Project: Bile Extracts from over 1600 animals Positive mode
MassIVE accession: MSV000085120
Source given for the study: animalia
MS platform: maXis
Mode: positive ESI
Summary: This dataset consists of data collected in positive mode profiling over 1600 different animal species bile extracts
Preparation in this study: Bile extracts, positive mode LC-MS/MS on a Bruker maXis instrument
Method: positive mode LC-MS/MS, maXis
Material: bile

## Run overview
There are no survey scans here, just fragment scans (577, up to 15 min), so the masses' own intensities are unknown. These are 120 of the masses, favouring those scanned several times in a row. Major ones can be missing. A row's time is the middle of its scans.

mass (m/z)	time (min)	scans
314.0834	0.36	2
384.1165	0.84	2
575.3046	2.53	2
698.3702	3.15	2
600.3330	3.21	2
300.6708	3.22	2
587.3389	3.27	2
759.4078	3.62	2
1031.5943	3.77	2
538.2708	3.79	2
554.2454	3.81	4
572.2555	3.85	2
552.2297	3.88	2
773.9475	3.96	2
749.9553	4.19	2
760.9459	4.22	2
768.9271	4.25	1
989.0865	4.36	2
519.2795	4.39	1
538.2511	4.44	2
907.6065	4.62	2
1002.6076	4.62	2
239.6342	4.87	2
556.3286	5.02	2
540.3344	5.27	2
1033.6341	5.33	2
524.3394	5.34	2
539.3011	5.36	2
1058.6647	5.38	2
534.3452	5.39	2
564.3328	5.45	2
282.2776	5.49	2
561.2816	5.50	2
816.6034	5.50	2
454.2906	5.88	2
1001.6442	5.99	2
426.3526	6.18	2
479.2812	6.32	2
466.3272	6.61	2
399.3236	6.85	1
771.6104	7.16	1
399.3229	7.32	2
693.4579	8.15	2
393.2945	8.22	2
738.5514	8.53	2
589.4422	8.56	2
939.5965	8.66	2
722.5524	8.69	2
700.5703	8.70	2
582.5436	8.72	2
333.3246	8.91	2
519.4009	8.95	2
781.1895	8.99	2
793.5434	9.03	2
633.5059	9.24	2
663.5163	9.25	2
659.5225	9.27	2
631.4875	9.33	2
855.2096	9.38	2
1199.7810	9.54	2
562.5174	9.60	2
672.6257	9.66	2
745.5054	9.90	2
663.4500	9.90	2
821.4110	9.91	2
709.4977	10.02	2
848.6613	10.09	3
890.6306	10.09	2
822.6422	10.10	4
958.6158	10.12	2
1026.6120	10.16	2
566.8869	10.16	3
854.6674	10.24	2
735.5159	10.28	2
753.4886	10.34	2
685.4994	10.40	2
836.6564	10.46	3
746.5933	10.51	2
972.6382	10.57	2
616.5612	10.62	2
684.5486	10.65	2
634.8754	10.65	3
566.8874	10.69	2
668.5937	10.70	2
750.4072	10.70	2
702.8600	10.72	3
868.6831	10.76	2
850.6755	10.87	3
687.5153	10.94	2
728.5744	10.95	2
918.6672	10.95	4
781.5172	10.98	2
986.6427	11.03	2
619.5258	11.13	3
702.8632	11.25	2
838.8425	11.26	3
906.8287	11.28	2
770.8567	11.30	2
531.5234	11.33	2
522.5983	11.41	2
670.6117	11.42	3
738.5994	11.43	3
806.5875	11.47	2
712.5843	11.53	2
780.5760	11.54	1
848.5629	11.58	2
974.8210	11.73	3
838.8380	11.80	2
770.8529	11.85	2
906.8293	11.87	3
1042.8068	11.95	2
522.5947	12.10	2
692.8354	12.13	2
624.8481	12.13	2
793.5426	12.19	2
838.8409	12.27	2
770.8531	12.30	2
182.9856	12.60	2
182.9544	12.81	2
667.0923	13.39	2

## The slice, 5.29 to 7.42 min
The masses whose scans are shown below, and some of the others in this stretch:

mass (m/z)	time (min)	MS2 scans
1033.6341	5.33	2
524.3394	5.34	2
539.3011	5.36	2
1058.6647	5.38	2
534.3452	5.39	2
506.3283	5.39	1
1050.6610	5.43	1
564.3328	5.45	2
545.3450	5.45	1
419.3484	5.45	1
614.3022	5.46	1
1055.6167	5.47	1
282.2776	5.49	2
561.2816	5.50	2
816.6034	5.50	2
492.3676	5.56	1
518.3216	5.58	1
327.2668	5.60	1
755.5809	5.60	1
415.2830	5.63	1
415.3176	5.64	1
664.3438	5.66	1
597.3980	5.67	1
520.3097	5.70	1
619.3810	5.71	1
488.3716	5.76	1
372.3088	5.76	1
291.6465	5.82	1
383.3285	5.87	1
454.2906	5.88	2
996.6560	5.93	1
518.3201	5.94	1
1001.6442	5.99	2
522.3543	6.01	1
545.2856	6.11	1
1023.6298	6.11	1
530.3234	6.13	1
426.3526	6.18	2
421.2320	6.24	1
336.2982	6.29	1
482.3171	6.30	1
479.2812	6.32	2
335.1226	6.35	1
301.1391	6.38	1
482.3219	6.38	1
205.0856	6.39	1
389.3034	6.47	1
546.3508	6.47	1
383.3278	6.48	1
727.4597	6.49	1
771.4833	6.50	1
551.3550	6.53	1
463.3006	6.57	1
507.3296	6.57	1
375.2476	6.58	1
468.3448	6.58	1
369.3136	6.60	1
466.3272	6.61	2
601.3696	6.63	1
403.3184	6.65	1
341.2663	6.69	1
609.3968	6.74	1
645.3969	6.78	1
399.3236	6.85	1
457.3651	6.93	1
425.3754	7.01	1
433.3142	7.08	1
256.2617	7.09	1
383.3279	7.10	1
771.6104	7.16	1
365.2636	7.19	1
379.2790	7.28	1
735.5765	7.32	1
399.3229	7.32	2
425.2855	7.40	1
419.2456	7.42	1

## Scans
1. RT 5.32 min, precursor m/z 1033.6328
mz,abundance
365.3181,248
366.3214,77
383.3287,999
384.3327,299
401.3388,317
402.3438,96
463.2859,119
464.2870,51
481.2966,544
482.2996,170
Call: Best ion formula, uncertain: C54H97O14S2+.

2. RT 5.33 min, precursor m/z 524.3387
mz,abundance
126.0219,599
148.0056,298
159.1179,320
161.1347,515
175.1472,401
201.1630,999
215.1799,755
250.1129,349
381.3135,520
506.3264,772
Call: Tentatively 3alpha,7alpha-dihydroxy-5beta-cholestan-26-oyl taurine, CC(CCCC(C)C1CCC2C3C(O)CC4CC(O)CCC4(C)C3CCC12C)C(=O)NCCS(=O)(=O)O or a related isomer (C29H51NO6S, [M+H-H2O]+). Class: Steroids and steroid derivatives.
Fragment ions: 506.3264: C29H48NO4S+ (loss of H2O) | 250.1129: C10H20NO4S+ | 201.1630: C15H21+ | 175.1472: C13H19+ | 161.1347: C9H21S+ | 148.0056: C4H6NO3S+ | 126.0219: C2H8NO3S+
Possible structures for C29H51NO6S [M+H-H2O]+ (probability): 0.41 3alpha,7alpha-dihydroxy-5beta-cholestan-26-oyl taurine, CC(CCCC(C)C1CCC2C3C(O)CC4CC(O)CCC4(C)C3CCC12C)C(=O)NCCS(=O)(=O)O | 0.59 other

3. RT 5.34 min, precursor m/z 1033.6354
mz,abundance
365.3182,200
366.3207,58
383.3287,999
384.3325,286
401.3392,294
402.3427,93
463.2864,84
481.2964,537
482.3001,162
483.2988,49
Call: Best ion formula, uncertain: C54H97O14S2+.

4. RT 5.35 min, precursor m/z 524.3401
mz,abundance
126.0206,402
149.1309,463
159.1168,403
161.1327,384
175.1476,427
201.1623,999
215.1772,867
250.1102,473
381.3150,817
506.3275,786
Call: Tentatively 3alpha,7alpha-dihydroxy-5beta-cholestan-26-oyl taurine, CC(CCCC(C)C1CCC2C3C(O)CC4CC(O)CCC4(C)C3CCC12C)C(=O)NCCS(=O)(=O)O or a related isomer (C29H51NO6S, [M+H-H2O]+). Class: Steroids and steroid derivatives.
Fragment ions: 506.3275: C29H48NO4S+ (loss of H2O) | 250.1102: C10H20NO4S+ | 215.1772: C16H23+ | 201.1623: C15H21+ | 175.1476: C13H19+ | 161.1327: C12H17+ | 159.1168: C12H15+ | 149.1309: C11H17+ | 126.0206: C2H8NO3S+
Possible structures for C29H51NO6S [M+H-H2O]+ (probability): 0.41 3alpha,7alpha-dihydroxy-5beta-cholestan-26-oyl taurine, CC(CCCC(C)C1CCC2C3C(O)CC4CC(O)CCC4(C)C3CCC12C)C(=O)NCCS(=O)(=O)O | 0.59 other

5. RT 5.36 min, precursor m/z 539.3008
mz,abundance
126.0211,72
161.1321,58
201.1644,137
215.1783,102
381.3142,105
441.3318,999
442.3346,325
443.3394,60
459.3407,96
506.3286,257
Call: Likely formula C27H48O7S ([M+Na]+, ion C27H48NaO7S+). Class: Steroids and steroid derivatives.
Fragment ions: 459.3407: C27H48NaO4+ (loss of SO3) | 441.3318: C27H46NaO3+ (loss of H2O4S) | 161.1321: C12H17+

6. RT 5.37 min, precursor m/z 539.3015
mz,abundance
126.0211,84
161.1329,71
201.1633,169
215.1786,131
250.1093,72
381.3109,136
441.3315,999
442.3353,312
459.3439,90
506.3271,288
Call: Likely formula C27H48O7S ([M+Na]+, ion C27H48NaO7S+). Class: Steroids and steroid derivatives.
Fragment ions: 459.3439: C27H48NaO4+ (loss of SO3) | 441.3315: C27H46NaO3+ (loss of H2O4S) | 201.1633: C15H21+ | 161.1329: C12H17+

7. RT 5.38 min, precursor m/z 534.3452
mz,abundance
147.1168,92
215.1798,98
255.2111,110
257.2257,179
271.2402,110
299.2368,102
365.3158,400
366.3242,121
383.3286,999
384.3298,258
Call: Elutes with scan 5, and together they fit one molecule, C27H48O7S, as [M+Na]+ there and [M+NH4]+ here. That would make the ion C27H52NO7S+.
Fragment ions: 383.3286: C24H47OS+ (loss of C3H5NO6) | 299.2368: C18H35OS+ | 271.2402: C20H31+ | 257.2257: C19H29+ | 147.1168: C11H15+

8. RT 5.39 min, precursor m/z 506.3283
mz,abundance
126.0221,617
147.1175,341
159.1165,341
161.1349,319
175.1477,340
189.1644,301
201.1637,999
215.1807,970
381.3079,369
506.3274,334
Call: Elutes with scan 2, and the two masses fit one molecule, C29H51NO6S, as [M+H-H2O]+ there and [M+H-2H2O]+ here. The ion is then C29H48NO4S+.
Fragment ions: 506.3274: precursor | 201.1637: C15H21+ | 175.1477: C13H19+ | 161.1349: C9H21S+ | 159.1165: C12H15+ | 147.1175: C11H15+ | 126.0221: C2H8NO3S+
Possible structures for C29H51NO6S [M+H-2H2O]+ (probability): 0.48 3alpha,7alpha-dihydroxy-5beta-cholestan-26-oyl taurine, CC(CCCC(C)C1CCC2C3C(O)CC4CC(O)CCC4(C)C3CCC12C)C(=O)NCCS(=O)(=O)O | 0.52 other

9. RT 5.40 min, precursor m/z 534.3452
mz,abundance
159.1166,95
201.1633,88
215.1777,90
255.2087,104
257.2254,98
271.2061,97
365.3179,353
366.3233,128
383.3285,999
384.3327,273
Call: Comes out with scan 5, and together they fit one molecule, C27H48O7S, as [M+Na]+ there and [M+NH4]+ here. The ion is then C27H52NO7S+.
Fragment ions: 383.3285: C24H47OS+ (loss of C3H5NO6) | 257.2254: C19H29+ | 255.2087: C19H27+ | 215.1777: C16H23+ | 201.1633: C15H21+ | 159.1166: C12H15+

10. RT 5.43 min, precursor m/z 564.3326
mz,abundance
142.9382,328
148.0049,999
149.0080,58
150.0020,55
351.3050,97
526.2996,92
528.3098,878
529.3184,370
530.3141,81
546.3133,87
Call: Likely formula C29H51NO6S ([M+Na]+, ion C29H51NNaO6S+). Class: Steroids and steroid derivatives.

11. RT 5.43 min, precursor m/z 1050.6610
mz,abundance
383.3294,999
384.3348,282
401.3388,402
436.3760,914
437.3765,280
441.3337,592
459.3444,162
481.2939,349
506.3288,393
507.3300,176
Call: Comes out with scan 5, and the two masses fit one molecule, C27H48O7S, as [M+Na]+ there and [2M+NH4]+ here. That would make the ion C54H100NO14S2+.
Fragment ions: 436.3760: C27H50NO3+

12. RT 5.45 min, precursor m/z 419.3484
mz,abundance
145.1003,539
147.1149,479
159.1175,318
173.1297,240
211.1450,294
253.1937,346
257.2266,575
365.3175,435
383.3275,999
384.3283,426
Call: Ion formula C27H47O3+; adduct and structure open. Class: Steroids and steroid derivatives. A better scan would help confirm this.
Fragment ions: 383.3275: C27H43O+ (loss of 2 H2O) | 365.3175: C27H41+ (loss of 3 H2O) | 257.2266: C19H29+ (loss of C8H18O3) | 211.1450: C16H19+ | 159.1175: C12H15+ | 147.1149: C11H15+ | 145.1003: C11H13+
Possible structures for C27H46O3 [M+H]+ (probability): 0.19 CC(C)=CCCC(C)C1CCC2C3C(O)CC4CC(O)CCC4(C)C3CC(O)C12C | 0.05 7alpha,12alpha-dihydroxy-5beta-cholestan-3-one, CC(C)CCCC(C)C1CCC2C3C(O)CC4CC(=O)CCC4(C)C3CC(O)C12C | 0.76 other

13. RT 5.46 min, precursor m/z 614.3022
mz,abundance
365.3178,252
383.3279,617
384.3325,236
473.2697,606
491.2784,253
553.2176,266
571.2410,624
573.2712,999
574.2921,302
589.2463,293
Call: Best ion formula, uncertain: C34H40N5O6+. This ion alone may not settle the call.
Fragment ions: 574.2921: C33H40N3O6+ (loss of CN2) | 573.2712: C32H37N4O6+ (loss of C2H3N)

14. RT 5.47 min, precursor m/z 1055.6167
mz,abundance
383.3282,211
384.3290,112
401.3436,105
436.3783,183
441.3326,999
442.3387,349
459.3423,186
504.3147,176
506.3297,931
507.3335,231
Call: Likely formula C27H48O7S ([2M+Na]+, ion C54H96NaO14S2+). Class: Steroids and steroid derivatives. This ion alone may not settle the call.

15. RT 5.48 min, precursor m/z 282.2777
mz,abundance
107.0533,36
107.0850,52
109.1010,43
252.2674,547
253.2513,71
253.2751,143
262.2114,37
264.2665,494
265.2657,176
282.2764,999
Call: Ion formula C18H36NO+; adduct and structure open.
Fragment ions: 282.2764: precursor | 264.2665: C18H34N+ (loss of H2O) | 253.2513: C17H33O+ (loss of CH3N) | 252.2674: C17H34N+ (loss of CH2O) | 109.1010: C8H13+ (loss of C10H23NO) | 107.0850: C8H11+

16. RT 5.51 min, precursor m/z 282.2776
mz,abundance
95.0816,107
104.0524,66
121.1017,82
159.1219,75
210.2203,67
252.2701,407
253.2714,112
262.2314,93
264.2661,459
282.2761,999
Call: Best ion formula, uncertain: C18H36NO+.
Fragment ions: 282.2761: precursor | 264.2661: C18H34N+ (loss of H2O) | 252.2701: C17H34N+ (loss of CH2O) | 210.2203: C14H28N+ (loss of C4H8O) | 121.1017: C9H13+

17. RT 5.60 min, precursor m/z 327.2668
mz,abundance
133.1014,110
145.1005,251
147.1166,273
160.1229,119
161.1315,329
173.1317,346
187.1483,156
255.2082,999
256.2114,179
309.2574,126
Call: Ion formula C23H35O+; adduct and structure open. Class: Steroids and steroid derivatives.
Fragment ions: 309.2574: C23H33+ (loss of H2O) | 255.2082: C19H27+ (loss of C4H8O) | 187.1483: C14H19+ (loss of C9H16O) | 173.1317: C13H17+ (loss of C10H18O) | 161.1315: C12H17+ (loss of C11H18O) | 147.1166: C11H15+ (loss of C12H20O) | 145.1005: C11H13+ (loss of C12H22O) | 133.1014: C10H13+ (loss of C13H22O)
Possible structures (probability): 0.13 CC(=O)C(C)C1CCC2C3CC=C4CC(O)CCC4(C)C3CCC12C as [M+H-H2O]+ | 0.11 CC(=O)C(C)C1CCC2C3CCC4CC(O)CCC4(C)C3CC(O)C12C as [M+H-2H2O]+ (in silico) | 0.03 C=C=CC(O)C1CCC2C3CCC4CC(O)CCC4(C)C3CCC12C as [M+H-H2O]+ | 0.73 other

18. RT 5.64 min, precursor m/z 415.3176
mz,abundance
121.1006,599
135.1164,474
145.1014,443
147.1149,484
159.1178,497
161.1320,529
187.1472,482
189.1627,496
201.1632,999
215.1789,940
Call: Likely formula C27H46O5 ([M+H-2H2O]+, ion C27H43O3+). Class: Steroids and steroid derivatives.
Fragment ions: 215.1789: C16H23+ | 201.1632: C15H21+ | 189.1627: C14H21+ | 187.1472: C14H19+ | 161.1320: C12H17+ | 159.1178: C12H15+ | 147.1149: C11H15+ | 145.1014: C11H13+ | 135.1164: C10H15+ | 121.1006: C9H13+

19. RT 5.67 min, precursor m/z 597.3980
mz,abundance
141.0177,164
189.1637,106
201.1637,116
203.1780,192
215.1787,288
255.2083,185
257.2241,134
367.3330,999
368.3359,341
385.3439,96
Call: Likely formula C33H56O9 ([M+H]+, ion C33H57O9+). Class: Steroids and steroid derivatives.
Fragment ions: 385.3439: C27H45O+ | 367.3330: C27H43+ | 257.2241: C19H29+ | 255.2083: C19H27+ | 215.1787: C16H23+ | 203.1780: C15H23+ | 201.1637: C15H21+ | 189.1637: C14H21+ | 141.0177: C6H5O4+

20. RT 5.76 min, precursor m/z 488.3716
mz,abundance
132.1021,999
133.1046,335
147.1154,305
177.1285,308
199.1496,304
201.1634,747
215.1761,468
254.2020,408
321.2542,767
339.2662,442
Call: Ion formula C30H50NO4+; adduct and structure open. Class: Steroids and steroid derivatives.
Fragment ions: 339.2662: C24H35O+ (loss of C6H15NO3) | 201.1634: C15H21+ | 199.1496: C15H19+ | 177.1285: C12H17O+ | 147.1154: C11H15+ | 132.1021: C6H14NO2+

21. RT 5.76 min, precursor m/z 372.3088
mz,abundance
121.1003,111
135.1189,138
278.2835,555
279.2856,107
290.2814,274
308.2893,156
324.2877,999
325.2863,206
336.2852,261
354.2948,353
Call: Ion formula C21H42NO4+; adduct and structure open.
Fragment ions: 336.2852: C21H38NO2+ (loss of 2 H2O) | 324.2877: C20H38NO2+ (loss of CH4O2) | 290.2814: C20H36N+ | 278.2835: C19H36N+ (loss of C2H6O4) | 121.1003: C9H13+

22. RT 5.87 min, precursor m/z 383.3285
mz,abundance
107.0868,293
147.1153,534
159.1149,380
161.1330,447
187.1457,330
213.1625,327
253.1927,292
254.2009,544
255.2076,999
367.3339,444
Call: Ion formula C27H43O+; adduct and structure open. Class: Steroids and steroid derivatives.
Fragment ions: 255.2076: C19H27+ (loss of C8H16O) | 253.1927: C19H25+ (loss of C8H18O) | 213.1625: C16H21+ (loss of C11H22O) | 187.1457: C14H19+ (loss of C13H24O) | 161.1330: C12H17+ | 159.1149: C12H15+ | 147.1153: C11H15+ | 107.0868: C8H11+

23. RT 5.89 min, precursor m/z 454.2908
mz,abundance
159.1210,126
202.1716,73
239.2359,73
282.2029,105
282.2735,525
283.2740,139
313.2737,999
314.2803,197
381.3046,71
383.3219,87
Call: Best ion formula, uncertain: C21H45NO7P+. Class: Glycerophospholipids.
Fragment ions: 313.2737: C19H37O3+ (loss of C2H8NO4P) | 239.2359: C16H31O+

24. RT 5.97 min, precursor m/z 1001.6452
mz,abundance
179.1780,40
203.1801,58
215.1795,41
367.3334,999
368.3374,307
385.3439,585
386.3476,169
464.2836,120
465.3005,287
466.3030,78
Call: Best ion formula, uncertain: C54H97O12S2+. Class: Steroids and steroid derivatives.
Fragment ions: 385.3439: C27H45O+ | 367.3334: C27H43+ | 215.1795: C16H23+

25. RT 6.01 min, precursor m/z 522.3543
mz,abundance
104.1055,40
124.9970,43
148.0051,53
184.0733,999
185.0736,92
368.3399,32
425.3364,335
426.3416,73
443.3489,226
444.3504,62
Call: Ion formula C26H53NO7P+; adduct and structure open. Class: Glycerophospholipids.
Fragment ions: 425.3364: C22H50O5P+ (loss of C4H3NO2) | 104.1055: C5H14NO+

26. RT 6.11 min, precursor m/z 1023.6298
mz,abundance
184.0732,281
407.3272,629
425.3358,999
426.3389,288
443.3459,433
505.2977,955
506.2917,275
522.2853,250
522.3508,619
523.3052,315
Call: Best ion formula, uncertain: C54H96NaO12S2+. This ion alone may not settle the call.

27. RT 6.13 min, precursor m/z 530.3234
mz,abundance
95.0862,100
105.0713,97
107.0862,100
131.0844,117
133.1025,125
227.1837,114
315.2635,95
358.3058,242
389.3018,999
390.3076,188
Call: Ion formula C27H49NO7P+; adduct and structure open. Class: Glycerophospholipids.
Fragment ions: 389.3018: C25H41O3+ (loss of C2H8NO4P) | 315.2635: C22H35O+ | 133.1025: C10H13+ | 131.0844: C10H11+ | 107.0862: C8H11+ | 105.0713: C8H9+ | 95.0862: C7H11+

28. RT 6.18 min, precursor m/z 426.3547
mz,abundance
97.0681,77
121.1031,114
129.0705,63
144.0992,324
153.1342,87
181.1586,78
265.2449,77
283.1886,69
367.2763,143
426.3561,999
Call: Ion formula C25H48NO4+; adduct and structure open. A better scan would help confirm this.

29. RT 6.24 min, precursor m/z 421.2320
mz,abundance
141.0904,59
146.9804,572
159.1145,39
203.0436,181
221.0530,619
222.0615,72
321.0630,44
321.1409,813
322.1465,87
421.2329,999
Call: Likely formula C18H39O7P ([M+Na]+, ion C18H39NaO7P+). Class: Organic phosphoric acids and derivatives.
Fragment ions: 421.2329: precursor | 321.1409: C12H27NaO6P+ (loss of C6H12O) | 203.0436: C6H13NaO4P+ | 146.9804: C2H5NaO4P+ | 141.0904: C8H13O2+
Possible structures for C18H39O7P [M+Na]+ (probability): 0.17 Tri(butoxyethyl)phosphate, CCCCOCCOP(=O)(OCCOCCCC)OCCOCCCC | 0.83 other

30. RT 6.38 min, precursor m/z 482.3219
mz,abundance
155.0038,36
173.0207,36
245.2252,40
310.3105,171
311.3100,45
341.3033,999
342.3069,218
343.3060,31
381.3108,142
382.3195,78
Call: Tentatively the lipid LPE 18:0 (C23H48NO7P, [M+H]+). This ion alone may not settle the call.
Fragment ions: 381.3108: C20H46O4P+ (loss of C3H3NO3) | 341.3033: C21H41O3+ (loss of C2H8NO4P) | 310.3105: C20H40NO+ (loss of C3H9O6P)

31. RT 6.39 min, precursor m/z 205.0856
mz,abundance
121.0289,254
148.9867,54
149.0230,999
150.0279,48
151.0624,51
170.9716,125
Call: Ion formula C12H13O3+; adduct and structure open.
Fragment ions: 149.0230: C8H5O3+ (loss of C4H8) | 121.0289: C7H5O2+ (loss of C5H8O)
Possible structures for C12H14O4 [M+H-H2O]+ (probability): 0.32 Monobutyl phthalate, CCCCOC(=O)c1ccccc1C(=O)O | 0.68 other

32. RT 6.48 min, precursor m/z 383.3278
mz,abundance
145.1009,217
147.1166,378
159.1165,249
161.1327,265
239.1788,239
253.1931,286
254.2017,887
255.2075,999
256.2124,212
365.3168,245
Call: Ion formula C27H43O+; adduct and structure open. Class: Steroids and steroid derivatives.
Fragment ions: 365.3168: C27H41+ (loss of H2O) | 255.2075: C19H27+ (loss of C8H16O) | 253.1931: C19H25+ (loss of C8H18O) | 239.1788: C18H23+ (loss of C9H20O) | 161.1327: C12H17+ | 159.1165: C12H15+ | 147.1166: C11H15+ | 145.1009: C11H13+

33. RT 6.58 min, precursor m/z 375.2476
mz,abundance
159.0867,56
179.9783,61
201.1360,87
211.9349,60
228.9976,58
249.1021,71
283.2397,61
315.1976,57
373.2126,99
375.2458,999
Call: Best ion formula, uncertain: C21H36NaO4+. This ion alone may not settle the call.

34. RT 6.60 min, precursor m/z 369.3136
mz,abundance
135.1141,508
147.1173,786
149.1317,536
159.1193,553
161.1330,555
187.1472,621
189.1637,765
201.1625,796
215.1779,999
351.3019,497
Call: Ion formula C26H41O+; adduct and structure open. Class: Steroids and steroid derivatives.
Fragment ions: 351.3019: C26H39+ (loss of H2O) | 215.1779: C16H23+ (loss of C10H18O) | 201.1625: C15H21+ (loss of C11H20O) | 189.1637: C14H21+ (loss of C12H20O) | 187.1472: C14H19+ (loss of C12H22O) | 161.1330: C12H17+ | 149.1317: C11H17+ | 147.1173: C11H15+
Possible structures (probability): 0.08 CC(=O)C(C)CC(C)C1CCC2C3C(O)CC4CC(O)CCC4(C)C3CCC12C as [M+H-2H2O]+ | 0.05 CCC(=O)CCC(C)C1CCC2C3CC=C4CC(O)CCC4(C)C3CCC12C as [M+H-H2O]+ | 0.04 CCC(=O)CCC(C)C1CCC2C3C(O)CC4CC(O)CCC4(C)C3CCC12C as [M+H-2H2O]+ (in silico) | 0.03 CCC(=O)CCC(C)C1CCC2C3CC(O)C4CC(O)CCC4(C)C3CCC12C as [M+H-2H2O]+ (in silico) | 0.80 other

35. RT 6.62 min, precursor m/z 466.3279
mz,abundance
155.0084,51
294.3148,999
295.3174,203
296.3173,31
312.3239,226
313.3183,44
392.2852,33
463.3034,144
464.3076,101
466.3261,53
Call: Best ion formula, uncertain: C23H49NO6P+. A better scan would help confirm this.
Fragment ions: 466.3261: precursor | 312.3239: C20H42NO+ (loss of C3H7O5P) | 294.3148: C20H40N+ (loss of C3H9O6P) | 155.0084: C3H8O5P+

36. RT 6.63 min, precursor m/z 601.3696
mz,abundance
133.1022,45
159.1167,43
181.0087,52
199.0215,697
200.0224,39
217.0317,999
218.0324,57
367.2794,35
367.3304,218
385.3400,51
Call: Likely formula C33H54O8 ([M+Na]+, ion C33H54NaO8+). Class: Steroids and steroid derivatives.
Fragment ions: 385.3400: C25H46NaO+ | 181.0087: C6H6NaO5+ | 159.1167: C12H15+ | 133.1022: C10H13+

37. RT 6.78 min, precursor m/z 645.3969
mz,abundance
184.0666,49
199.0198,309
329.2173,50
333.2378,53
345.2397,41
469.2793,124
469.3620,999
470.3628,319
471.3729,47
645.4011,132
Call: Likely formula C35H58O9 ([M+Na]+, ion C35H58NaO9+).
Fragment ions: 645.4011: precursor | 469.3620: C29H50NaO3+ (loss of C6H8O6) | 199.0198: C6H8NaO6+

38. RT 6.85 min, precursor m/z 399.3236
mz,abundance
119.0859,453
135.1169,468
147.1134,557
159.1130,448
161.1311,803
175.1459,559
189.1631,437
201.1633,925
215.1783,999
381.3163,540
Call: Ion formula C27H43O2+; adduct and structure open.
Fragment ions: 381.3163: C27H41O+ (loss of H2O) | 215.1783: C16H23+ (loss of C11H20O2) | 201.1633: C15H21+ (loss of C12H22O2) | 189.1631: C14H21+ | 175.1459: C13H19+ | 161.1311: C12H17+ | 135.1169: C10H15+ | 119.0859: C9H11+

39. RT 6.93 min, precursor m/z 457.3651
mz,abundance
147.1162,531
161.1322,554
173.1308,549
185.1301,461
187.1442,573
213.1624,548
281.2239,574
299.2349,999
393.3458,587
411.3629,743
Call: Ion formula C30H49O3+; adduct and structure open.
Fragment ions: 411.3629: C29H47O+ (loss of CH2O2) | 393.3458: C29H45+ (loss of CH2O2 + H2O) | 299.2349: C21H31O+ (loss of C9H18O2) | 281.2239: C21H29+ (loss of C9H20O3) | 213.1624: C16H21+ | 185.1301: C14H17+ | 173.1308: C13H17+ | 161.1322: C12H17+ | 147.1162: C11H15+

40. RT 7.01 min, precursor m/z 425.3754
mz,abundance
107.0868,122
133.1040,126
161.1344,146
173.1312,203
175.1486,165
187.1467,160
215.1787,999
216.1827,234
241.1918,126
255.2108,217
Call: Ion formula C30H49O+; adduct and structure open.
Fragment ions: 255.2108: C19H27+ (loss of C11H22O) | 241.1918: C18H25+ (loss of C12H24O) | 215.1787: C16H23+ | 187.1467: C14H19+ | 175.1486: C13H19+ | 173.1312: C13H17+ | 107.0868: C8H11+

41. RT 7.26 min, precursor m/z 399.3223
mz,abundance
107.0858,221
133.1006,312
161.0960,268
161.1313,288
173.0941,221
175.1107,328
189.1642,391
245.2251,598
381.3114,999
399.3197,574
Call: Ion formula C27H43O2+; adduct and structure open. Class: Steroids and steroid derivatives.
Fragment ions: 399.3197: precursor | 381.3114: C27H41O+ (loss of H2O) | 245.2251: C18H29+ (loss of C9H14O2) | 189.1642: C14H21+ | 175.1107: C12H15O+ | 173.0941: C12H13O+ | 161.1313: C12H17+ | 161.0960: C11H13O+ | 133.1006: C10H13+ | 107.0858: C8H11+
Possible structures (probability): 0.29 CC(CCCC(C)(C)O)C1CCC2C3CC=C4CC(=O)C=CC4(C)C3CCC12C as [M+H]+ | 0.11 CC(C)C(O)CCC(C)C1CCC2C3C=CC4=CC(=O)CCC4(C)C3CCC12C as [M+H]+ | 0.06 9,10-seco-5,7,10(19),22-cholestatetraene-1,3-diol, C=C1C(=CC=C2CCCC3(C)C2CCC3C(C)C=CCC(C)C)CC(O)CC1O as [M+H]+ | 0.03 C=C(C)CCCC(C)C1CCC2C3C(O)CC4=CC(=O)CCC4(C)C3CCC12C as [M+H]+ | 0.03 7alpha,24-dihydroxycholest-4-en-3-one, CC(C)C(O)CCC(C)C1CCC2C3C(O)CC4=CC(=O)CCC4(C)C3CCC12C as [M+H-H2O]+ | 0.48 other

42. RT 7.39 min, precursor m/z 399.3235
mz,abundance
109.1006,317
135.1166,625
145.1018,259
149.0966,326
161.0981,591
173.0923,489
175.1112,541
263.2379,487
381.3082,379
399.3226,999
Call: Ion formula C27H43O2+; adduct and structure open. Class: Steroids and steroid derivatives. A better scan would help confirm this.
Fragment ions: 399.3226: precursor | 263.2379: C18H31O+ (loss of C9H12O) | 175.1112: C12H15O+ | 149.0966: C10H13O+ | 145.1018: C11H13+ | 135.1166: C10H15+ | 109.1006: C8H13+
Possible structures (probability): 0.23 CC(CCCC(C)(C)O)C1CCC2C3CC=C4CC(=O)C=CC4(C)C3CCC12C as [M+H]+ | 0.09 CC(C)C(O)CCC(C)C1CCC2C3C=CC4=CC(=O)CCC4(C)C3CCC12C as [M+H]+ | 0.05 9,10-seco-5,7,10(19),22-cholestatetraene-1,3-diol, C=C1C(=CC=C2CCCC3(C)C2CCC3C(C)C=CCC(C)C)CC(O)CC1O as [M+H]+ | 0.03 C=C(C)CCCC(C)C1CCC2C3C(O)CC4=CC(=O)CCC4(C)C3CCC12C as [M+H]+ | 0.03 7alpha,24-dihydroxycholest-4-en-3-one, CC(C)C(O)CCC(C)C1CCC2C3C(O)CC4=CC(=O)CCC4(C)C3CCC12C as [M+H-H2O]+ | 0.57 other

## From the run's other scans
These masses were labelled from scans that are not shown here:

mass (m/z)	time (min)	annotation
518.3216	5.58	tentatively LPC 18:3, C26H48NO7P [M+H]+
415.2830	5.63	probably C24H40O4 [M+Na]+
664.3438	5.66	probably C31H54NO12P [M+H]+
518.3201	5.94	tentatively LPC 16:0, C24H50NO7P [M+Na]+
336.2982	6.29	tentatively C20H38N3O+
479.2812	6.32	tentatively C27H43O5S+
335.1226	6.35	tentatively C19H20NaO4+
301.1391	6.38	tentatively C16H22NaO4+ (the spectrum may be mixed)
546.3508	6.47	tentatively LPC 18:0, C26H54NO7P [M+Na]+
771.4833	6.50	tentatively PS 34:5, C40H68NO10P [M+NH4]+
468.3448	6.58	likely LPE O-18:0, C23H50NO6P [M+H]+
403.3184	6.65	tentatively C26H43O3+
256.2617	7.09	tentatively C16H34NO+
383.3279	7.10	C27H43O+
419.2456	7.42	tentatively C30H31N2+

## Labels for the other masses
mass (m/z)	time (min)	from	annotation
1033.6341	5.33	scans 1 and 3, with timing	probably [2M+H]+ of the molecule that gives 534.3452 (C27H48O7S)
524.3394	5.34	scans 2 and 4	tentatively 3alpha,7alpha-dihydroxy-5beta-cholestan-26-oyl taurine or an isomer, C29H51NO6S [M+H-H2O]+
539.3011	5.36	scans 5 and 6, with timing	probably [M+Na]+ of the molecule that gives 534.3452 (C27H48O7S)
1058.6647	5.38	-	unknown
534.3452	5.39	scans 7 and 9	probably C27H48O7S [M+NH4]+
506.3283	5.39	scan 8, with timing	probably [M+H-2H2O]+ of the molecule that gives 524.3394 (C29H51NO6S)
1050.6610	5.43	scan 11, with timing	probably [2M+NH4]+ of the molecule that gives 534.3452 (C27H48O7S)
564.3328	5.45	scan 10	probably C29H51NO6S [M+Na]+
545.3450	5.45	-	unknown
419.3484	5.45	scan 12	probably C27H47O3+
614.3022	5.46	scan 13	tentatively C34H40N5O6+
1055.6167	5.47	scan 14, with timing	probably [2M+Na]+ of the molecule that gives 534.3452 (C27H48O7S)
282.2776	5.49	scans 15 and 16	C18H36NO+
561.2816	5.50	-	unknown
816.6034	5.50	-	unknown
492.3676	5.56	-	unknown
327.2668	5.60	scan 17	C23H35O+
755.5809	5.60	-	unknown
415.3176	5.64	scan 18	probably C27H46O5 [M+H-2H2O]+
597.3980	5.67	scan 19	probably C33H56O9 [M+H]+
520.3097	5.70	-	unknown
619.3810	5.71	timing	probably [M+Na]+ of the molecule that gives 597.3980 (C33H56O9)
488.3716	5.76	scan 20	C30H50NO4+
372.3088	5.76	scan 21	C21H42NO4+
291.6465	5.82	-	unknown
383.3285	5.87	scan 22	C27H43O+
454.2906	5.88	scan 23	tentatively C21H45NO7P+
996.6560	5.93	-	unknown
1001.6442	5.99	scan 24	tentatively C54H97O12S2+
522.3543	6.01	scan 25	C26H53NO7P+
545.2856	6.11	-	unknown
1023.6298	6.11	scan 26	tentatively C54H96NaO12S2+
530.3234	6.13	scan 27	C27H49NO7P+
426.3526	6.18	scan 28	probably C25H48NO4+
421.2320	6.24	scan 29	probably C18H39O7P [M+Na]+
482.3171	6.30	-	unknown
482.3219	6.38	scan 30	tentatively LPE 18:0, C23H48NO7P [M+H]+
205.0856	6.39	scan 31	C12H13O3+
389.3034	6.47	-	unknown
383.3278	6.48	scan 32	C27H43O+
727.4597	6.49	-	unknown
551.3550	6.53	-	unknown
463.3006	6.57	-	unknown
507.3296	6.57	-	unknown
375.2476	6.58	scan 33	tentatively C21H36NaO4+
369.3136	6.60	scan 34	C26H41O+
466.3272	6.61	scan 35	tentatively C23H49NO6P+
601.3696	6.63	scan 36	probably C33H54O8 [M+Na]+
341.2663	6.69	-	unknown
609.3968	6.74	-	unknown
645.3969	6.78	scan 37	probably C35H58O9 [M+Na]+
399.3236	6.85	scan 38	C27H43O2+
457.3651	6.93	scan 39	C30H49O3+
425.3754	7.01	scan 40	C30H49O+
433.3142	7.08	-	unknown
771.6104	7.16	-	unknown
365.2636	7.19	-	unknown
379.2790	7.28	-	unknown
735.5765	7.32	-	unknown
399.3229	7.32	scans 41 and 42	C27H43O2+
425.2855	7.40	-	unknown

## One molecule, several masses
- At 5.34 min, 2 masses probably come from one molecule, tentatively 3alpha,7alpha-dihydroxy-5beta-cholestan-26-oyl taurine or an isomer (C29H51NO6S): 524.3394 [M+H-H2O]+ and 506.3283 [M+H-2H2O]+.
- At 5.39 min, 5 masses probably come from one molecule, C27H48O7S: 534.3452 [M+NH4]+, 539.3011 [M+Na]+, 1033.6341 [2M+H]+, 1055.6167 [2M+Na]+ and 1050.6610 [2M+NH4]+.
- At 5.67 min, 2 masses probably come from one molecule, C33H56O9: 597.3980 [M+H]+ and 619.3810 [M+Na]+.